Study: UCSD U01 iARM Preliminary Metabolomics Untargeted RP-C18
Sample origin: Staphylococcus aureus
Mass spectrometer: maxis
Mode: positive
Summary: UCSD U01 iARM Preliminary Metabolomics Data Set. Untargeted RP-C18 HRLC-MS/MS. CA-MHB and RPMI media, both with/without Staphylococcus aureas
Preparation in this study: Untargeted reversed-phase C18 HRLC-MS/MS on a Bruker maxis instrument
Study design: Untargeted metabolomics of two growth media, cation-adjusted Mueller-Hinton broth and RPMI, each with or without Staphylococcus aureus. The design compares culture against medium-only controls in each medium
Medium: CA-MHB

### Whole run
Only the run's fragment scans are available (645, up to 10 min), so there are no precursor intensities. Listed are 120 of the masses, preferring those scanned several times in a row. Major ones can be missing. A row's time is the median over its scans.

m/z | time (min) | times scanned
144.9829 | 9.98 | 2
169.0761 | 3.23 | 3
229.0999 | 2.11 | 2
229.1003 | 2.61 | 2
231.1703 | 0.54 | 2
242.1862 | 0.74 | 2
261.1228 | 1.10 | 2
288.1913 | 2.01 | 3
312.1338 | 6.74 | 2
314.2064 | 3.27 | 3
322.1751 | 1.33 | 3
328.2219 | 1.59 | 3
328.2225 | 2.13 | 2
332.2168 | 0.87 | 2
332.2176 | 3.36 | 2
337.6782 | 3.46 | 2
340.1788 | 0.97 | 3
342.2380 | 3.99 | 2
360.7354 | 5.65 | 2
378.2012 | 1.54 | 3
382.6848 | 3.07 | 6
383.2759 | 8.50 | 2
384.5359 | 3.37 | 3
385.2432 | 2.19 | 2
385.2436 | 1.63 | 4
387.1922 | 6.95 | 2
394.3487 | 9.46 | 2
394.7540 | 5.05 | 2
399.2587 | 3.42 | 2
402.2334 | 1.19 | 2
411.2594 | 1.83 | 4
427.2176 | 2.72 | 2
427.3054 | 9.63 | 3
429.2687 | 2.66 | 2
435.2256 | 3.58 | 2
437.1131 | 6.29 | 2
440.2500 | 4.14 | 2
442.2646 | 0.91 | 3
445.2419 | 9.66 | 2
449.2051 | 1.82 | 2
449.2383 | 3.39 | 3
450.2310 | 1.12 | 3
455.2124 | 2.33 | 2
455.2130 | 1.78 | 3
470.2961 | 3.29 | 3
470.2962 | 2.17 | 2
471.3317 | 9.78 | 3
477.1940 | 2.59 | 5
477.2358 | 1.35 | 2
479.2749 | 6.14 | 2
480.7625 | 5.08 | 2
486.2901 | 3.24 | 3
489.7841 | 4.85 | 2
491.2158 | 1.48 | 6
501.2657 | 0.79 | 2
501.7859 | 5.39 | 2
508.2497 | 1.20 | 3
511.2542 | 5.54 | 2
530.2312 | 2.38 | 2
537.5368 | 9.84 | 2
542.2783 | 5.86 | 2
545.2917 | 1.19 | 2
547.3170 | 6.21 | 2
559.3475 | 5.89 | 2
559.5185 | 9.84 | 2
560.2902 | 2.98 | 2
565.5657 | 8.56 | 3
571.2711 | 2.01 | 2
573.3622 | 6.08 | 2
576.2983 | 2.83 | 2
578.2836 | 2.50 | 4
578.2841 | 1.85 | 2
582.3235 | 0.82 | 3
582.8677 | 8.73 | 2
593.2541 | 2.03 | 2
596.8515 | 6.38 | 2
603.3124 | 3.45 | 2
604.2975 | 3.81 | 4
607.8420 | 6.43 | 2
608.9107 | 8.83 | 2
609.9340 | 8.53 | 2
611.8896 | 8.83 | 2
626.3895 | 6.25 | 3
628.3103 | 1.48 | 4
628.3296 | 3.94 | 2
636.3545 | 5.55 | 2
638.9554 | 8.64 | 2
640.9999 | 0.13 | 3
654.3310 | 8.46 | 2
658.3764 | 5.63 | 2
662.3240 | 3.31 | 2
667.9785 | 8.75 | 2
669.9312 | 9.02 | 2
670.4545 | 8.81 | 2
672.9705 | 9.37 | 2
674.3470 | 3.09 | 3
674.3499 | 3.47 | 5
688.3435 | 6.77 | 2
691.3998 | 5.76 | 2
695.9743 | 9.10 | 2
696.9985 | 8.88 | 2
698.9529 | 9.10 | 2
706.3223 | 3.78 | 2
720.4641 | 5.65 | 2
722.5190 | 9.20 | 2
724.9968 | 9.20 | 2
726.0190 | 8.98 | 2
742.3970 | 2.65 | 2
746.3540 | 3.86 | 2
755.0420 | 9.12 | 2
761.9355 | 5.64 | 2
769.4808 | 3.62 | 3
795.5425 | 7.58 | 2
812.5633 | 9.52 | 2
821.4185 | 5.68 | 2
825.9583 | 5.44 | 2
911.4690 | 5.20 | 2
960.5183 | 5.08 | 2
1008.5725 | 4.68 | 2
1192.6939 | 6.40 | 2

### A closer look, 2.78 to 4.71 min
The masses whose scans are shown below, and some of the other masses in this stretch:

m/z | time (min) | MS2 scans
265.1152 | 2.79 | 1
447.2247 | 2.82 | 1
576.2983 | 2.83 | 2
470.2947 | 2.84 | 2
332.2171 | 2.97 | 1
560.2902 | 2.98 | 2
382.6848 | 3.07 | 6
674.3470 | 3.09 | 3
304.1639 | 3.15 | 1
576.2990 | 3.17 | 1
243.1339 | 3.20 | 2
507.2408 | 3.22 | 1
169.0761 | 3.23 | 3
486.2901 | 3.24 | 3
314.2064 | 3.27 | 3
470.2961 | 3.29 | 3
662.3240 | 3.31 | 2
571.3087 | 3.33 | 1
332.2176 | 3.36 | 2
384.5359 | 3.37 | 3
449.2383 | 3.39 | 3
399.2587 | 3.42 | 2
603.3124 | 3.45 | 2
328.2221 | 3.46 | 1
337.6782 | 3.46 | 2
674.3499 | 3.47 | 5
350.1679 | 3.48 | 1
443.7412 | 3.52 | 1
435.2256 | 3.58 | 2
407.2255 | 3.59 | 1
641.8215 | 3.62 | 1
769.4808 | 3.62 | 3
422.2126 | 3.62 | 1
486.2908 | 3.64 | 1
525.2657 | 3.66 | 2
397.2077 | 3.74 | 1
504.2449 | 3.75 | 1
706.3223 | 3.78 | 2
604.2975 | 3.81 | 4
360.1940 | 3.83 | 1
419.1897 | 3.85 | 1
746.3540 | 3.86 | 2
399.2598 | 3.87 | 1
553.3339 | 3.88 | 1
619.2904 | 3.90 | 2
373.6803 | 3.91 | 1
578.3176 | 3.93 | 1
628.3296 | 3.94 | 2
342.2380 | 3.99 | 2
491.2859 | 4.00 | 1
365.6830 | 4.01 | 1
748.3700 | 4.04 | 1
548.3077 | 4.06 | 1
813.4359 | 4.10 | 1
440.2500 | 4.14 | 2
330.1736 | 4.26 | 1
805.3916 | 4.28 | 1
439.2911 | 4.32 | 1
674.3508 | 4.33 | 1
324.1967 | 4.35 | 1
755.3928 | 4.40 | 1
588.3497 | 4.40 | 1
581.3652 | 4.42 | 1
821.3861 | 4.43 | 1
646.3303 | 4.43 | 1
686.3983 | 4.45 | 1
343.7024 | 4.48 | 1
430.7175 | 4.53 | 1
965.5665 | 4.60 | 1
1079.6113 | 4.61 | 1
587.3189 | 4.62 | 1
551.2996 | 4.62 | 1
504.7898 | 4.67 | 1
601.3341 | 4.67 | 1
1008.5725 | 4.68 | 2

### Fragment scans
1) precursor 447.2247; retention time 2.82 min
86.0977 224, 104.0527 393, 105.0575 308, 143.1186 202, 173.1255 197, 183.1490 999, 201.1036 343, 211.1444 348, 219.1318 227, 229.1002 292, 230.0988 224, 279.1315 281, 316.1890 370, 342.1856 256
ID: Fragments with one fitting formula: 86.0977 C5H12N+. Possible markers: 86.0977 (leucine or isoleucine immonium).

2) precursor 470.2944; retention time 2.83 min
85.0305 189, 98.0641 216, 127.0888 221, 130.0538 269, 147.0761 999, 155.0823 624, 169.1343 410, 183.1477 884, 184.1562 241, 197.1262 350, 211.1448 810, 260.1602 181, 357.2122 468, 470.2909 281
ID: Fragments with one fitting formula: 127.0888 C6H11N2O+, 85.0305 C4H5O2+.

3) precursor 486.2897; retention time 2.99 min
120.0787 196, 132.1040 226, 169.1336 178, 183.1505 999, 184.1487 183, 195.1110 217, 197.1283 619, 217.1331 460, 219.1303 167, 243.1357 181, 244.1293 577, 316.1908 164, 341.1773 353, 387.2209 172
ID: Fragments with one fitting formula: 132.1040 C6H14NO2+.

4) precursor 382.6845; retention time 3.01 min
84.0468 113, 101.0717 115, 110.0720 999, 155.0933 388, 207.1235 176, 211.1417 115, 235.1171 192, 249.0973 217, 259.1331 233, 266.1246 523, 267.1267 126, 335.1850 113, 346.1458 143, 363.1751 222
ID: Fragments with one fitting formula: 101.0717 C4H9N2O+.

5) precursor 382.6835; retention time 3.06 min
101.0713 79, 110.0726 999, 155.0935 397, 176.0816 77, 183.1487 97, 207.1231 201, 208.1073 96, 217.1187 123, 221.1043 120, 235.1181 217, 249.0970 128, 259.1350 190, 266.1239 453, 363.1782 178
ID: Fragments with one fitting formula: 101.0713 C4H9N2O+.

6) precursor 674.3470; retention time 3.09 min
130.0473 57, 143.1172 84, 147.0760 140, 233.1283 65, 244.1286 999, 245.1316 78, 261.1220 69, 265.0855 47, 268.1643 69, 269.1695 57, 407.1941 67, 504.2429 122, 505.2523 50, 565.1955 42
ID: Ion formula probably C32H48N7O9+. This scan alone may not settle the call. Estimated probability 0.68.
Chance of each structure for C32H47N7O9 [M+H]+:
CC(N)C(=O)NC(C(=O)N1CCCC1C(=O)NC(Cc1ccc(O)cc1)C(=O)N1CCCC1C(=O)NC(CCC(N)=O)C(=O)O)C(C)C, p=0.32
other, p=0.68
Peak assignments:
505.2523: C26H37N2O8+
269.1695: C10H25N2O6+
233.1283: C13H17N2O2+
147.0760: C5H11N2O3+

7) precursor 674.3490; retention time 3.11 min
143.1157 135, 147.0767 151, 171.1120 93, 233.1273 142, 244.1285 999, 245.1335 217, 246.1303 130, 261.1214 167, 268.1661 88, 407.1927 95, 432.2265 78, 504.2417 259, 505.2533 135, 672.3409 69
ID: Ion formula probably C32H48N7O9+. Estimated probability 0.58.
Chance of each structure for C32H47N7O9 [M+H]+:
CC(N)C(=O)NC(C(=O)N1CCCC1C(=O)NC(Cc1ccc(O)cc1)C(=O)N1CCCC1C(=O)NC(CCC(N)=O)C(=O)O)C(C)C, p=0.21
other, p=0.79
Peak assignments:
505.2533: C26H37N2O8+
268.1661: C13H22N3O3+
147.0767: C5H11N2O3+

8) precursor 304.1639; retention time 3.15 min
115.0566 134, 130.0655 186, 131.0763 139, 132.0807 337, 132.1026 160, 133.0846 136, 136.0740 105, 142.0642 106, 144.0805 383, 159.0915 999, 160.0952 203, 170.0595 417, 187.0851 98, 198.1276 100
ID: Ion formula probably C16H22N3O3+. This scan alone may not settle the call. Estimated probability 0.64.
Chance of each structure for C16H21N3O3 [M+H]+:
tryptophylvaline, CC(C)C(NC(=O)C(N)Cc1c[nH]c2ccccc12)C(=O)O, p=0.11
other, p=0.89
Peak assignments:
198.1276: C14H16N+
187.0851: C11H11N2O+
170.0595: C11H8NO+
159.0915: C10H11N2+
144.0805: C10H10N+
142.0642: C10H8N+
136.0740: C3H10N3O3+
132.1026: C6H14NO2+
132.0807: C9H10N+
130.0655: C9H8N+

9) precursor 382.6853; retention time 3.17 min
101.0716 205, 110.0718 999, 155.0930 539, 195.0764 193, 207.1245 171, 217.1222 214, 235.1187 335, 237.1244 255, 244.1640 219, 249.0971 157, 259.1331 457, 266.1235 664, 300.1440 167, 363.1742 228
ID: Fragments with one fitting formula: 101.0716 C4H9N2O+.

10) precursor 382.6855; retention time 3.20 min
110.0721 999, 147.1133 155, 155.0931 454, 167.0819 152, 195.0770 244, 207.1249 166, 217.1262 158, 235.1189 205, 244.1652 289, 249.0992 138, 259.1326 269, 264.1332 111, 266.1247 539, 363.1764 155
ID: Not annotated.

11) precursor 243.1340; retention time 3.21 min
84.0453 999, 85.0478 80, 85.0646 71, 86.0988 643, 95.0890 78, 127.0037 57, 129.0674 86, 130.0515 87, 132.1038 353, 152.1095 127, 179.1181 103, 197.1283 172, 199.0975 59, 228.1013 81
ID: Likely formula C11H18N2O4 ([M+H]+, ion C11H19N2O4+). Estimated probability 0.83. Class: Carboxylic acids and derivatives. This scan alone may not settle the call.
Chance of each structure for C11H18N2O4 [M+H]+:
Pyroglutamylleucine, CC(C)CC(NC(=O)C1CCC(=O)N1)C(=O)O, p=0.17
other, p=0.83
Peak assignments:
199.0975: C10H15O4+
197.1283: C10H17N2O2+
179.1181: C10H15N2O+
132.1038: C6H14NO2+
130.0515: C5H8NO3+
129.0674: C5H9N2O2+
127.0037: C5H3O4+
85.0646: C5H9O+
84.0453: C4H6NO+

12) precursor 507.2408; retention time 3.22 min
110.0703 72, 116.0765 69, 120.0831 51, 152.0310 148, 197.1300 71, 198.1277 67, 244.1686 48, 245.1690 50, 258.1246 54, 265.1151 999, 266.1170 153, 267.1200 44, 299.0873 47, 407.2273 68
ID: Comes out with scan 11, and the two masses fit one molecule, C11H18N2O4, as [M+H]+ there and [2M+Na]+ here. So this ion is probably C22H36N4NaO8+.

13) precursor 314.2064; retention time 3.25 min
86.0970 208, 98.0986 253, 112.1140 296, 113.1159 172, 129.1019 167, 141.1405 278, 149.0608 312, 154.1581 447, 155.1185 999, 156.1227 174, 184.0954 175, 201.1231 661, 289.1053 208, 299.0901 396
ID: The ion is C15H28N3O4+. Estimated probability 0.95. Class: Carboxylic acids and derivatives. This scan alone may not settle the call.
Peak assignments:
201.1231: C9H17N2O3+
184.0954: C9H14NO3+
155.1185: C8H15N2O+
154.1581: C10H20N+
149.0608: C9H9O2+
141.1405: C8H17N2+
129.1019: C6H13N2O+
112.1140: C7H14N+
98.0986: C6H12N+
86.0970: C5H12N+

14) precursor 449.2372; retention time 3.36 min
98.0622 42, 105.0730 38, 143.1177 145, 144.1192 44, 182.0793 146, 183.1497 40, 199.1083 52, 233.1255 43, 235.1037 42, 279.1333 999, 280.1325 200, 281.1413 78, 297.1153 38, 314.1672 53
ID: Likely formula C22H32N4O6 ([M+H]+, ion C22H33N4O6+). Estimated probability 0.92. Class: Polypeptides.
Chance of each structure for C22H32N4O6 [M+H]+:
CCC(C)C(NC(=O)CN)C(=O)N1CCCC1C(=O)NC(Cc1ccc(O)cc1)C(=O)O (in silico), p=0.17
CC(N)C(=O)NC(C(=O)N1CCCC1C(=O)NC(Cc1ccc(O)cc1)C(=O)O)C(C)C (in silico), p=0.03
CC(C)CC(NC(=O)CN)C(=O)N1CCCC1C(=O)NC(Cc1ccc(O)cc1)C(=O)O (in silico), p=0.03
other, p=0.77
Peak assignments:
314.1672: C21H20N3+
281.1413: C15H21O5+
280.1325: C13H18N3O4+
235.1037: C7H15N4O5+
233.1255: C8H17N4O4+
199.1083: C9H15N2O3+
183.1497: C10H19N2O+
143.1177: C7H15N2O+
98.0622: C5H8NO+

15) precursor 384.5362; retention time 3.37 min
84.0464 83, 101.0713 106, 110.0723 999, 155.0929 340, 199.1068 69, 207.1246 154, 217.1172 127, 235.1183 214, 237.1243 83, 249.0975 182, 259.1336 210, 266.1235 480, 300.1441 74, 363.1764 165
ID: Fragments with one fitting formula: 101.0713 C4H9N2O+, 84.0464 C4H6NO+.

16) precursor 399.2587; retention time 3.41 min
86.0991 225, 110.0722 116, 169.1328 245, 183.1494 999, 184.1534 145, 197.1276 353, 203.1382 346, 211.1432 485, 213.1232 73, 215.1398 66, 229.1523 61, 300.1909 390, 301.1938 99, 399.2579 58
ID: Likely formula C19H34N4O5 ([M+H]+, ion C19H35N4O5+). Estimated probability 0.96. Class: Polypeptides.
Chance of each structure for C19H34N4O5 [M+H]+:
CCC(C)C(NC(=O)C1CCCN1C(=O)C(N)C(C)C)C(=O)NC(C)C(=O)O (in silico), p=0.06
CC(C)CC(NC(=O)C1CCCN1C(=O)C(N)C(C)C)C(=O)NC(C)C(=O)O (in silico), p=0.06
other, p=0.88
Peak assignments:
399.2579: C19H35N4O5+ precursor
300.1909: C14H26N3O4+
215.1398: C10H19N2O3+
213.1232: C10H17N2O3+
203.1382: C9H19N2O3+
197.1276: C10H17N2O2+
183.1494: C10H19N2O+
169.1328: C9H17N2O+
110.0722: C5H8N3+

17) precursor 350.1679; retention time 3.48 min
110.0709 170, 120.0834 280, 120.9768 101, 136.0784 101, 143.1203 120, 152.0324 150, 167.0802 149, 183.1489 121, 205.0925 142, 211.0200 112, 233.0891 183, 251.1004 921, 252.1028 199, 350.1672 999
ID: Fragments with one fitting formula: 143.1203 C7H15N2O+.

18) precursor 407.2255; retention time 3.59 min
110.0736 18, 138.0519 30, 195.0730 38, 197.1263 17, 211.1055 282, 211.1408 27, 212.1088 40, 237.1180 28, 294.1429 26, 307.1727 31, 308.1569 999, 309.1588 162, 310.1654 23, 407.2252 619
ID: Likely formula C18H32N4O5 ([M+Na]+, ion C18H32N4NaO5+). Estimated probability 0.99. Class: Polypeptides.
Chance of each structure for C18H32N4O5 [M+Na]+:
CCC(C)C(N)C(=O)NCC(=O)N1CCCC1C(=O)NC(C(=O)O)C(C)C (in silico), p=0.09
CC(C)CC(N)C(=O)NCC(=O)N1CCCC1C(=O)NC(C(=O)O)C(C)C (in silico), p=0.07
other, p=0.84
Peak assignments:
407.2252: C18H32N4NaO5+ precursor
308.1569: C13H23N3NaO4+

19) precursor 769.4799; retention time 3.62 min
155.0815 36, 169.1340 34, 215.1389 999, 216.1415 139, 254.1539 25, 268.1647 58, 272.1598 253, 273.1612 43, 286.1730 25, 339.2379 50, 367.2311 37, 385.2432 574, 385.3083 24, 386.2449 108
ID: Elutes with scan 18, and the two masses fit one molecule, C18H32N4O5, as [M+Na]+ there and [2M+H]+ here. That would make the ion C36H65N8O10+.

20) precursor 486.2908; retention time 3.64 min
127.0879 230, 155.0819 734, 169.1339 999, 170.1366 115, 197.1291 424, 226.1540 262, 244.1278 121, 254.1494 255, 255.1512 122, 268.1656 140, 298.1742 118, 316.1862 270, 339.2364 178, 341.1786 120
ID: Likely formula C22H39N5O7 ([M+H]+, ion C22H40N5O7+). Estimated probability 0.93. Class: Polypeptides.
Peak assignments:
197.1291: C10H17N2O2+
169.1339: C9H17N2O+
155.0819: C7H11N2O2+
127.0879: C6H11N2O+

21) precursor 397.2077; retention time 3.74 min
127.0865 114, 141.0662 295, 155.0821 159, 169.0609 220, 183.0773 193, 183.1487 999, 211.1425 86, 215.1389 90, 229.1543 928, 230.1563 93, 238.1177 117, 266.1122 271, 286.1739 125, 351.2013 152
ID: Likely formula C18H28N4O6 ([M+H]+, ion C18H29N4O6+). Estimated probability 0.95. Class: Polypeptides.
Chance of each structure for C18H28N4O6 [M+H]+:
CCC(C)C(NC(=O)C1CCCN1C(=O)CNC(=O)C1CCC(=O)N1)C(=O)O (in silico), p=0.12
CC(C)CC(NC(=O)C1CCCN1C(=O)CNC(=O)C1CCC(=O)N1)C(=O)O (in silico), p=0.06
other, p=0.82
Peak assignments:
351.2013: C17H27N4O4+
286.1739: C13H24N3O4+
266.1122: C12H16N3O4+
238.1177: C11H16N3O3+
229.1543: C11H21N2O3+
215.1389: C10H19N2O3+
183.1487: C10H19N2O+
183.0773: C8H11N2O3+
169.0609: C7H9N2O3+
155.0821: C7H11N2O2+
141.0662: C6H9N2O2+
127.0865: C6H11N2O+

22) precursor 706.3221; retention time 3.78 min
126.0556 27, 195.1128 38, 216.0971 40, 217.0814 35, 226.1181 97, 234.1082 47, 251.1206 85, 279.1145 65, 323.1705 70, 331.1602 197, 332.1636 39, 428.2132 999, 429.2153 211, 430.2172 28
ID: Likely formula C32H47N7O9S ([M+H]+, ion C32H48N7O9S+). Estimated probability 0.95. Class: Polypeptides.
Chance of each structure for C32H47N7O9S [M+H]+:
CSCCC(N)C(=O)NC(Cc1ccccc1)C(=O)N1CCCC1C(=O)N1CCCC1C(=O)NC(CCC(N)=O)C(=O)NC(CO)C(=O)O (in silico), p=0.19
other, p=0.81

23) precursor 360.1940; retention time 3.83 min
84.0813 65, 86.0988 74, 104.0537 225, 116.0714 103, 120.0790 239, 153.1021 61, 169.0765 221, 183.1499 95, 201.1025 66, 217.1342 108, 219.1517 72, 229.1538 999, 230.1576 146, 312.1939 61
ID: Likely formula C16H29N3O4S ([M+H]+, ion C16H30N3O4S+). Estimated probability 0.86.
Chance of each structure for C16H29N3O4S [M+H]+:
Met-Pro-Ile, CCC(C)C(NC(=O)C1CCCN1C(=O)C(N)CCSC)C(=O)O, p=0.26
Met-Pro-Leu, CSCCC(N)C(=O)N1CCCC1C(=O)NC(CC(C)C)C(=O)O, p=0.21
other, p=0.53
Peak assignments:
312.1939: C15H26N3O4+
229.1538: C11H21N2O3+
217.1342: C13H17N2O+
183.1499: C10H19N2O+
169.0765: C11H9N2+
153.1021: C8H13N2O+
116.0714: C5H10NO2+
104.0537: C4H10NS+
84.0813: C5H10N+

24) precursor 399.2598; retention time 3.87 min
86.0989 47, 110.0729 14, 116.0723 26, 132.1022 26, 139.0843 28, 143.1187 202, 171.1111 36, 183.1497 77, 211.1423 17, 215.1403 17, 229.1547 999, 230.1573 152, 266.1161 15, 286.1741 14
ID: Likely formula C19H34N4O5 ([M+H]+, ion C19H35N4O5+). Estimated probability 0.97. Class: Polypeptides.
Peak assignments:
229.1547: C11H21N2O3+
183.1497: C10H19N2O+
143.1187: C7H15N2O+

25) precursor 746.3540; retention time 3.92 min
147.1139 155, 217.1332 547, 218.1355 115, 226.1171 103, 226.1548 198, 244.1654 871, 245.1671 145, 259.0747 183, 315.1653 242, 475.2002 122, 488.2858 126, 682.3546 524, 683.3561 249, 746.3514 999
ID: Likely formula C35H51N7O9S ([M+H]+, ion C35H52N7O9S+). Estimated probability 0.93. Class: Polypeptides.
Chance of each structure for C35H51N7O9S [M+H]+:
CS(=O)CCC(NC(=O)C1CCC(=O)N1)C(=O)N1CCCC1C(=O)NC(Cc1ccccc1)C(=O)N1CCCC1C(=O)NC(CCCCN)C(=O)O (in silico), p=0.20
other, p=0.80
Peak assignments:
746.3514: C35H52N7O9S+ precursor
244.1654: C11H22N3O3+
226.1548: C11H20N3O2+
217.1332: C13H17N2O+
147.1139: C6H15N2O2+

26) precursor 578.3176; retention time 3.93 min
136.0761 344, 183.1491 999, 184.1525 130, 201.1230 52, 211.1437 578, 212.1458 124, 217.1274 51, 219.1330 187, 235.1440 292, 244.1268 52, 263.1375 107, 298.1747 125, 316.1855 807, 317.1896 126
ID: Likely formula C28H43N5O8 ([M+H]+, ion C28H44N5O8+). Estimated probability 0.96.
Peak assignments:
244.1268: C5H18N5O6+
235.1440: C13H19N2O2+
211.1437: C11H19N2O2+
201.1230: C9H17N2O3+
183.1491: C10H19N2O+
136.0761: C8H10NO+

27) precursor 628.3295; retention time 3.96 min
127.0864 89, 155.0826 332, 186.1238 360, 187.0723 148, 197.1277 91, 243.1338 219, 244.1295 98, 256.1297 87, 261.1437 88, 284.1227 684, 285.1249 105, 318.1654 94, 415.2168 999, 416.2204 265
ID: Likely formula C27H45N7O10 ([M+H]+, ion C27H46N7O10+). Estimated probability 0.97.
Chance of each structure for C27H45N7O10 [M+H]+:
CCC(C)C(NC(=O)C(CCC(=O)O)NC(=O)CNC(=O)C1CCCN1C(=O)C(NC(=O)C(N)CC(N)=O)C(C)C)C(=O)O (in silico), p=0.08
CC(C)CC(NC(=O)C(CCC(=O)O)NC(=O)CNC(=O)C1CCCN1C(=O)C(NC(=O)C(N)CC(N)=O)C(C)C)C(=O)O (in silico), p=0.03
other, p=0.89
Peak assignments:
261.1437: C11H21N2O5+
186.1238: C8H16N3O2+
155.0826: C7H11N2O2+
127.0864: C6H11N2O+

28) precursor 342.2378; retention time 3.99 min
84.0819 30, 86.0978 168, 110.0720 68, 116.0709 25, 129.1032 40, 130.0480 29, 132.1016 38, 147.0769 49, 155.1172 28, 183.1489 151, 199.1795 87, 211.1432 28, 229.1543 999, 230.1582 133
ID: [M+H]+ of C17H31N3O4. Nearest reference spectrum diprotin A, CCC(C)C(N)C(=O)N1CCCC1C(=O)NC(C(=O)O)C(C)CC; the fit is partial, so an isomer is as likely. Compound class: Carboxylic acids and derivatives.
Peak assignments:
229.1543: C11H21N2O3+
211.1432: C11H19N2O2+
183.1489: C10H19N2O+
132.1016: C6H14NO2+
86.0978: C5H12N+

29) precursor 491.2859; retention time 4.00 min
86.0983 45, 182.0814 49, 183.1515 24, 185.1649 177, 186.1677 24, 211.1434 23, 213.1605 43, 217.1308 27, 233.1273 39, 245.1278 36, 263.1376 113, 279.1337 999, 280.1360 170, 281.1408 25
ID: Likely formula C25H38N4O6 ([M+H]+, ion C25H39N4O6+). Estimated probability 0.97.
Chance of each structure for C25H38N4O6 [M+H]+:
CCC(C)C(NC(=O)C(N)C(C)C)C(=O)N1CCCC1C(=O)NC(Cc1ccc(O)cc1)C(=O)O (in silico), p=0.05
CC(C)CC(N)C(=O)NC(C(=O)N1CCCC1C(=O)NC(Cc1ccc(O)cc1)C(=O)O)C(C)C (in silico), p=0.03
CCC(C)C(N)C(=O)NC(C(=O)N1CCCC1C(=O)NC(Cc1ccc(O)cc1)C(=O)O)C(C)C (in silico), p=0.03
CC(C)CC(NC(=O)C(N)C(C)C)C(=O)N1CCCC1C(=O)NC(Cc1ccc(O)cc1)C(=O)O (in silico), p=0.03
other, p=0.86
Peak assignments:
213.1605: C11H21N2O2+
185.1649: C10H21N2O+
182.0814: C9H12NO3+
86.0983: C5H12N+

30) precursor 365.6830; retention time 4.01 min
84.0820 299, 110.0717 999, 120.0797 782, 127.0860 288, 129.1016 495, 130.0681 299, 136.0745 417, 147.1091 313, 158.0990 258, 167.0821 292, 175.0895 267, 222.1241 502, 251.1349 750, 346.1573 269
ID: Fragments with one fitting formula: 84.0820 C5H10N+. Possible markers: 84.0820 (lysine or pipecolate immonium).

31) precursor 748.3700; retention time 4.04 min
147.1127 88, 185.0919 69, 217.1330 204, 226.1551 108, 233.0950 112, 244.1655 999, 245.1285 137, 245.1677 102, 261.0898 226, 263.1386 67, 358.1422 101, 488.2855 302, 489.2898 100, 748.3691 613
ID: [M+H]+ of C35H53N7O9S; probably CSCCC(NC(=O)C(N)CCC(=O)O)C(=O)N1CCCC1C(=O)NC(Cc1ccccc1)C(=O)N1CCCC1C(=O)NC(CCCCN)C(=O)O or a near isomer. Estimated probability 0.75. Class: Polypeptides.
Peak assignments:
748.3691: C35H54N7O9S+ precursor
245.1285: C14H17N2O2+
244.1655: C11H22N3O3+
226.1551: C11H20N3O2+
217.1330: C13H17N2O+
185.0919: C8H13N2O3+
147.1127: C6H15N2O2+

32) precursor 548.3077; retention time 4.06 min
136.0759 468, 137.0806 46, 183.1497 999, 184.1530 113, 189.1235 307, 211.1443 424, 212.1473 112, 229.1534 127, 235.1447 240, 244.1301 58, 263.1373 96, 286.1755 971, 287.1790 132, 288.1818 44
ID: The ion is C27H42N5O7+. Estimated probability 0.99. Class: Polypeptides.
Peak assignments:
244.1301: C10H18N3O4+
235.1447: C13H19N2O2+
229.1534: C11H21N2O3+
211.1443: C11H19N2O2+
189.1235: C8H17N2O3+
183.1497: C10H19N2O+
136.0759: C8H10NO+

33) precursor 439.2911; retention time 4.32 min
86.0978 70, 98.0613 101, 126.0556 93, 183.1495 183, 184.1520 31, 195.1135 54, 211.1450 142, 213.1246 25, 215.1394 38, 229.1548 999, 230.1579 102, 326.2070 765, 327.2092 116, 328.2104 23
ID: Likely formula C22H38N4O5 ([M+H]+, ion C22H39N4O5+). Estimated probability 0.97. Class: Polypeptides.
Chance of each structure for C22H38N4O5 [M+H]+:
CC(C)CC(N)C(=O)N1CCCC1C(=O)N1CCCC1C(=O)NC(CC(C)C)C(=O)O, p=0.09
CCC(C)C(N)C(=O)N1CCCC1C(=O)N1CCCC1C(=O)NC(CC(C)C)C(=O)O (in silico), p=0.07
CCC(C)C(NC(=O)C1CCCN1C(=O)C1CCCN1C(=O)C(N)CC(C)C)C(=O)O (in silico), p=0.04
CCC(C)C(N)C(=O)N1CCCC1C(=O)N1CCCC1C(=O)NC(C(=O)O)C(C)CC (in silico), p=0.04
other, p=0.76
Peak assignments:
326.2070: C16H28N3O4+
229.1548: C11H21N2O3+
211.1450: C11H19N2O2+
195.1135: C10H15N2O2+
183.1495: C10H19N2O+
126.0556: C6H8NO2+
98.0613: C5H8NO+
86.0978: C5H12N+

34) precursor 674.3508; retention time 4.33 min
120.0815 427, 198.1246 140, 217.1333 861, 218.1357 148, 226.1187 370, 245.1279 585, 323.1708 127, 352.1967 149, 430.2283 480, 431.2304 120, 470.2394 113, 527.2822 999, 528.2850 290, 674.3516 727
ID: [M+H]+ of C32H47N7O9; probably CC(C)C(NC(=O)C(CO)NC(=O)C(CCC(N)=O)NC(=O)C1CCCN1C(=O)C1CCCN1C(=O)C(N)Cc1ccccc1)C(=O)O or a near isomer. Estimated probability 0.74. Class: Polypeptides.
Peak assignments:
674.3516: C32H48N7O9+ precursor
226.1187: C10H16N3O3+
217.1333: C13H17N2O+
198.1246: C9H16N3O2+
120.0815: C8H10N+

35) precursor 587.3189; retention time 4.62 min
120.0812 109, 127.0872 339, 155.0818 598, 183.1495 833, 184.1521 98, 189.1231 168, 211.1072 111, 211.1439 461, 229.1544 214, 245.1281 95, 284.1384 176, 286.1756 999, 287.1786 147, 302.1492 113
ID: Likely formula C29H42N6O7 ([M+H]+, ion C29H43N6O7+). Estimated probability 0.97. Class: Polypeptides.
Chance of each structure for C29H42N6O7 [M+H]+:
CC(C)CC(NC(=O)C1CCCN1C(=O)C(Cc1ccccc1)NC(=O)C1CCCN1C(=O)CN)C(=O)NCC(=O)O (in silico), p=0.13
CCC(C)C(NC(=O)C1CCCN1C(=O)C(Cc1ccccc1)NC(=O)C1CCCN1C(=O)CN)C(=O)NCC(=O)O (in silico), p=0.06
other, p=0.81
Peak assignments:
229.1544: C11H21N2O3+
211.1439: C11H19N2O2+
189.1231: C8H17N2O3+
183.1495: C10H19N2O+
155.0818: C7H11N2O2+
127.0872: C6H11N2O+
120.0812: C8H10N+

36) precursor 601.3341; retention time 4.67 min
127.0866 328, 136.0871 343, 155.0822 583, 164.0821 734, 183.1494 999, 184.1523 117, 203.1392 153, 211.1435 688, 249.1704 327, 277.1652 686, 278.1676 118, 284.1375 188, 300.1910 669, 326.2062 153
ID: Likely formula C30H44N6O7 ([M+H]+, ion C30H45N6O7+). Estimated probability 0.90. Class: Polypeptides. This scan alone may not settle the call.
Peak assignments:
203.1392: C9H19N2O3+
183.1494: C10H19N2O+
164.0821: C8H10N3O+
155.0822: C7H11N2O2+
136.0871: C7H10N3+
127.0866: C6H11N2O+

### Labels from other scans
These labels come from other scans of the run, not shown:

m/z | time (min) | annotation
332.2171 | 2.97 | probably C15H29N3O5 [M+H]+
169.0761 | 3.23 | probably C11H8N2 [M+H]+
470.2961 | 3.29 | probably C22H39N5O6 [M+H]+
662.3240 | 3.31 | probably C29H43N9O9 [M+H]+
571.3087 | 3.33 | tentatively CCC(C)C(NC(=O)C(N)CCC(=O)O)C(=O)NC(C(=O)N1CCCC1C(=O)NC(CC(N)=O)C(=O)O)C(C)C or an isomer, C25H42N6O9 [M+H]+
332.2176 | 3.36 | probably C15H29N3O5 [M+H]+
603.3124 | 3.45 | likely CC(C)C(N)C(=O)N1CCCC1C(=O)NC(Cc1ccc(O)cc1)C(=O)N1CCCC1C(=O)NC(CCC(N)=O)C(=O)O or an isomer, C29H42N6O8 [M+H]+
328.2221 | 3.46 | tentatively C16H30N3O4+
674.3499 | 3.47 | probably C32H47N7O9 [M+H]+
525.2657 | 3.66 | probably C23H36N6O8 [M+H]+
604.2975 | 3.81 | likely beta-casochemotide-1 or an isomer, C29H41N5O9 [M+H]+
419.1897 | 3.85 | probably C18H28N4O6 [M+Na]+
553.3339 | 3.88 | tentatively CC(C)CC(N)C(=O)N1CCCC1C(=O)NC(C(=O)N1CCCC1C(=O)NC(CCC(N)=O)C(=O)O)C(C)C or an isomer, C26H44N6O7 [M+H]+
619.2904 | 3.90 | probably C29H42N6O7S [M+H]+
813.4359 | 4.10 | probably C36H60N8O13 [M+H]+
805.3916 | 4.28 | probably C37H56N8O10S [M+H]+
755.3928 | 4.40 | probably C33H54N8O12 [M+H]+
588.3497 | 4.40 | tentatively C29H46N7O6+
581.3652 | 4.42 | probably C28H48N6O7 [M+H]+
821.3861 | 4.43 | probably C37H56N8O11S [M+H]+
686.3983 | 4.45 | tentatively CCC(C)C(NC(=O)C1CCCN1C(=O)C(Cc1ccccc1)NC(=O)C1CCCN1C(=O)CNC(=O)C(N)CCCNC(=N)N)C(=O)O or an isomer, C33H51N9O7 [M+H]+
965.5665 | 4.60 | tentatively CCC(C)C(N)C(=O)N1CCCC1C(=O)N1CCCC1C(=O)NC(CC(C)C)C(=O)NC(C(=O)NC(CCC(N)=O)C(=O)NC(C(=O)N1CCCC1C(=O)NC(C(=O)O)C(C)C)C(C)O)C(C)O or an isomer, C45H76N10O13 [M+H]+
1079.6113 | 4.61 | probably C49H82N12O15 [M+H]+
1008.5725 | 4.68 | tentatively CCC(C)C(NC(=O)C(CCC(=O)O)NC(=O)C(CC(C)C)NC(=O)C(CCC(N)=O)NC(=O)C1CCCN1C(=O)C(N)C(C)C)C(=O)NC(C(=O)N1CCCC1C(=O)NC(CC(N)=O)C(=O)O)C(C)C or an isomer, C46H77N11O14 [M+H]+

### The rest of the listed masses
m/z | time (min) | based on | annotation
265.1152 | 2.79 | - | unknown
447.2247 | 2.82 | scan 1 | unknown
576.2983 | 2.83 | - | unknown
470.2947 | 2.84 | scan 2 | unknown
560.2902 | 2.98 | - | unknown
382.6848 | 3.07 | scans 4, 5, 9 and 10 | unknown
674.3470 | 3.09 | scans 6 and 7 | tentatively C32H48N7O9+
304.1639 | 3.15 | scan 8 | tentatively C16H22N3O3+
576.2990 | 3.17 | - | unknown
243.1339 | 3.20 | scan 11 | probably C11H18N2O4 [M+H]+
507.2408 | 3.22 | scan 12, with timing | probably [2M+Na]+ of the molecule that gives 243.1339 (C11H18N2O4)
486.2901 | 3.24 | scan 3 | unknown
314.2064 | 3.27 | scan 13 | probably C15H28N3O4+
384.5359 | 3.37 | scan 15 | unknown
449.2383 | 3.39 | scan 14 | probably C22H32N4O6 [M+H]+
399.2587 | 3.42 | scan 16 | probably C19H34N4O5 [M+H]+
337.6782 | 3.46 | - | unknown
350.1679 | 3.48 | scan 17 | unknown
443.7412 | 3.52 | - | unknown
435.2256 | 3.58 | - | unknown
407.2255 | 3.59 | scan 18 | probably C18H32N4O5 [M+Na]+
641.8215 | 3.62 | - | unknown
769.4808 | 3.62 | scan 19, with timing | probably [2M+H]+ of the molecule that gives 407.2255 (C18H32N4O5)
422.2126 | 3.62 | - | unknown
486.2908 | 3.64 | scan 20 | probably C22H39N5O7 [M+H]+
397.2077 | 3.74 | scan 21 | probably C18H28N4O6 [M+H]+
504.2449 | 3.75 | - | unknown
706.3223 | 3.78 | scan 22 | probably C32H47N7O9S [M+H]+
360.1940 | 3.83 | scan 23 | probably C16H29N3O4S [M+H]+
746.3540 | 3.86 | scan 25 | probably C35H51N7O9S [M+H]+
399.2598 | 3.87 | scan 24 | probably C19H34N4O5 [M+H]+
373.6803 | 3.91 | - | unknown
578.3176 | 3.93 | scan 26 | probably C28H43N5O8 [M+H]+
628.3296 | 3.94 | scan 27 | probably C27H45N7O10 [M+H]+
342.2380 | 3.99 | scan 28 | tentatively diprotin A or an isomer, C17H31N3O4 [M+H]+
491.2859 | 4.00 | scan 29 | probably C25H38N4O6 [M+H]+
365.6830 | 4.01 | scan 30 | unknown
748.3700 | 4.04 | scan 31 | likely CSCCC(NC(=O)C(N)CCC(=O)O)C(=O)N1CCCC1C(=O)NC(Cc1ccccc1)C(=O)N1CCCC1C(=O)NC(CCCCN)C(=O)O or an isomer, C35H53N7O9S [M+H]+
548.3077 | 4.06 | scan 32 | C27H42N5O7+
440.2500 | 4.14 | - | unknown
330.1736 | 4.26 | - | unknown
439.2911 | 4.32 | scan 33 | probably C22H38N4O5 [M+H]+
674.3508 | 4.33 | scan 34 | likely CC(C)C(NC(=O)C(CO)NC(=O)C(CCC(N)=O)NC(=O)C1CCCN1C(=O)C1CCCN1C(=O)C(N)Cc1ccccc1)C(=O)O or an isomer, C32H47N7O9 [M+H]+
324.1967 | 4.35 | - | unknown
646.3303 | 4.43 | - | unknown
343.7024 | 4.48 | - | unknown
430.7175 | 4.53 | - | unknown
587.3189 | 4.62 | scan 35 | probably C29H42N6O7 [M+H]+
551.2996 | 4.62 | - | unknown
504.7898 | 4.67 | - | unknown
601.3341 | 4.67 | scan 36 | probably C30H44N6O7 [M+H]+

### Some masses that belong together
- At 3.20 min, 2 masses probably come from one molecule, C11H18N2O4: 243.1339 [M+H]+ and 507.2408 [2M+Na]+.
- At 3.59 min, 2 masses probably come from one molecule, C18H32N4O5: 407.2255 [M+Na]+ and 769.4808 [2M+H]+.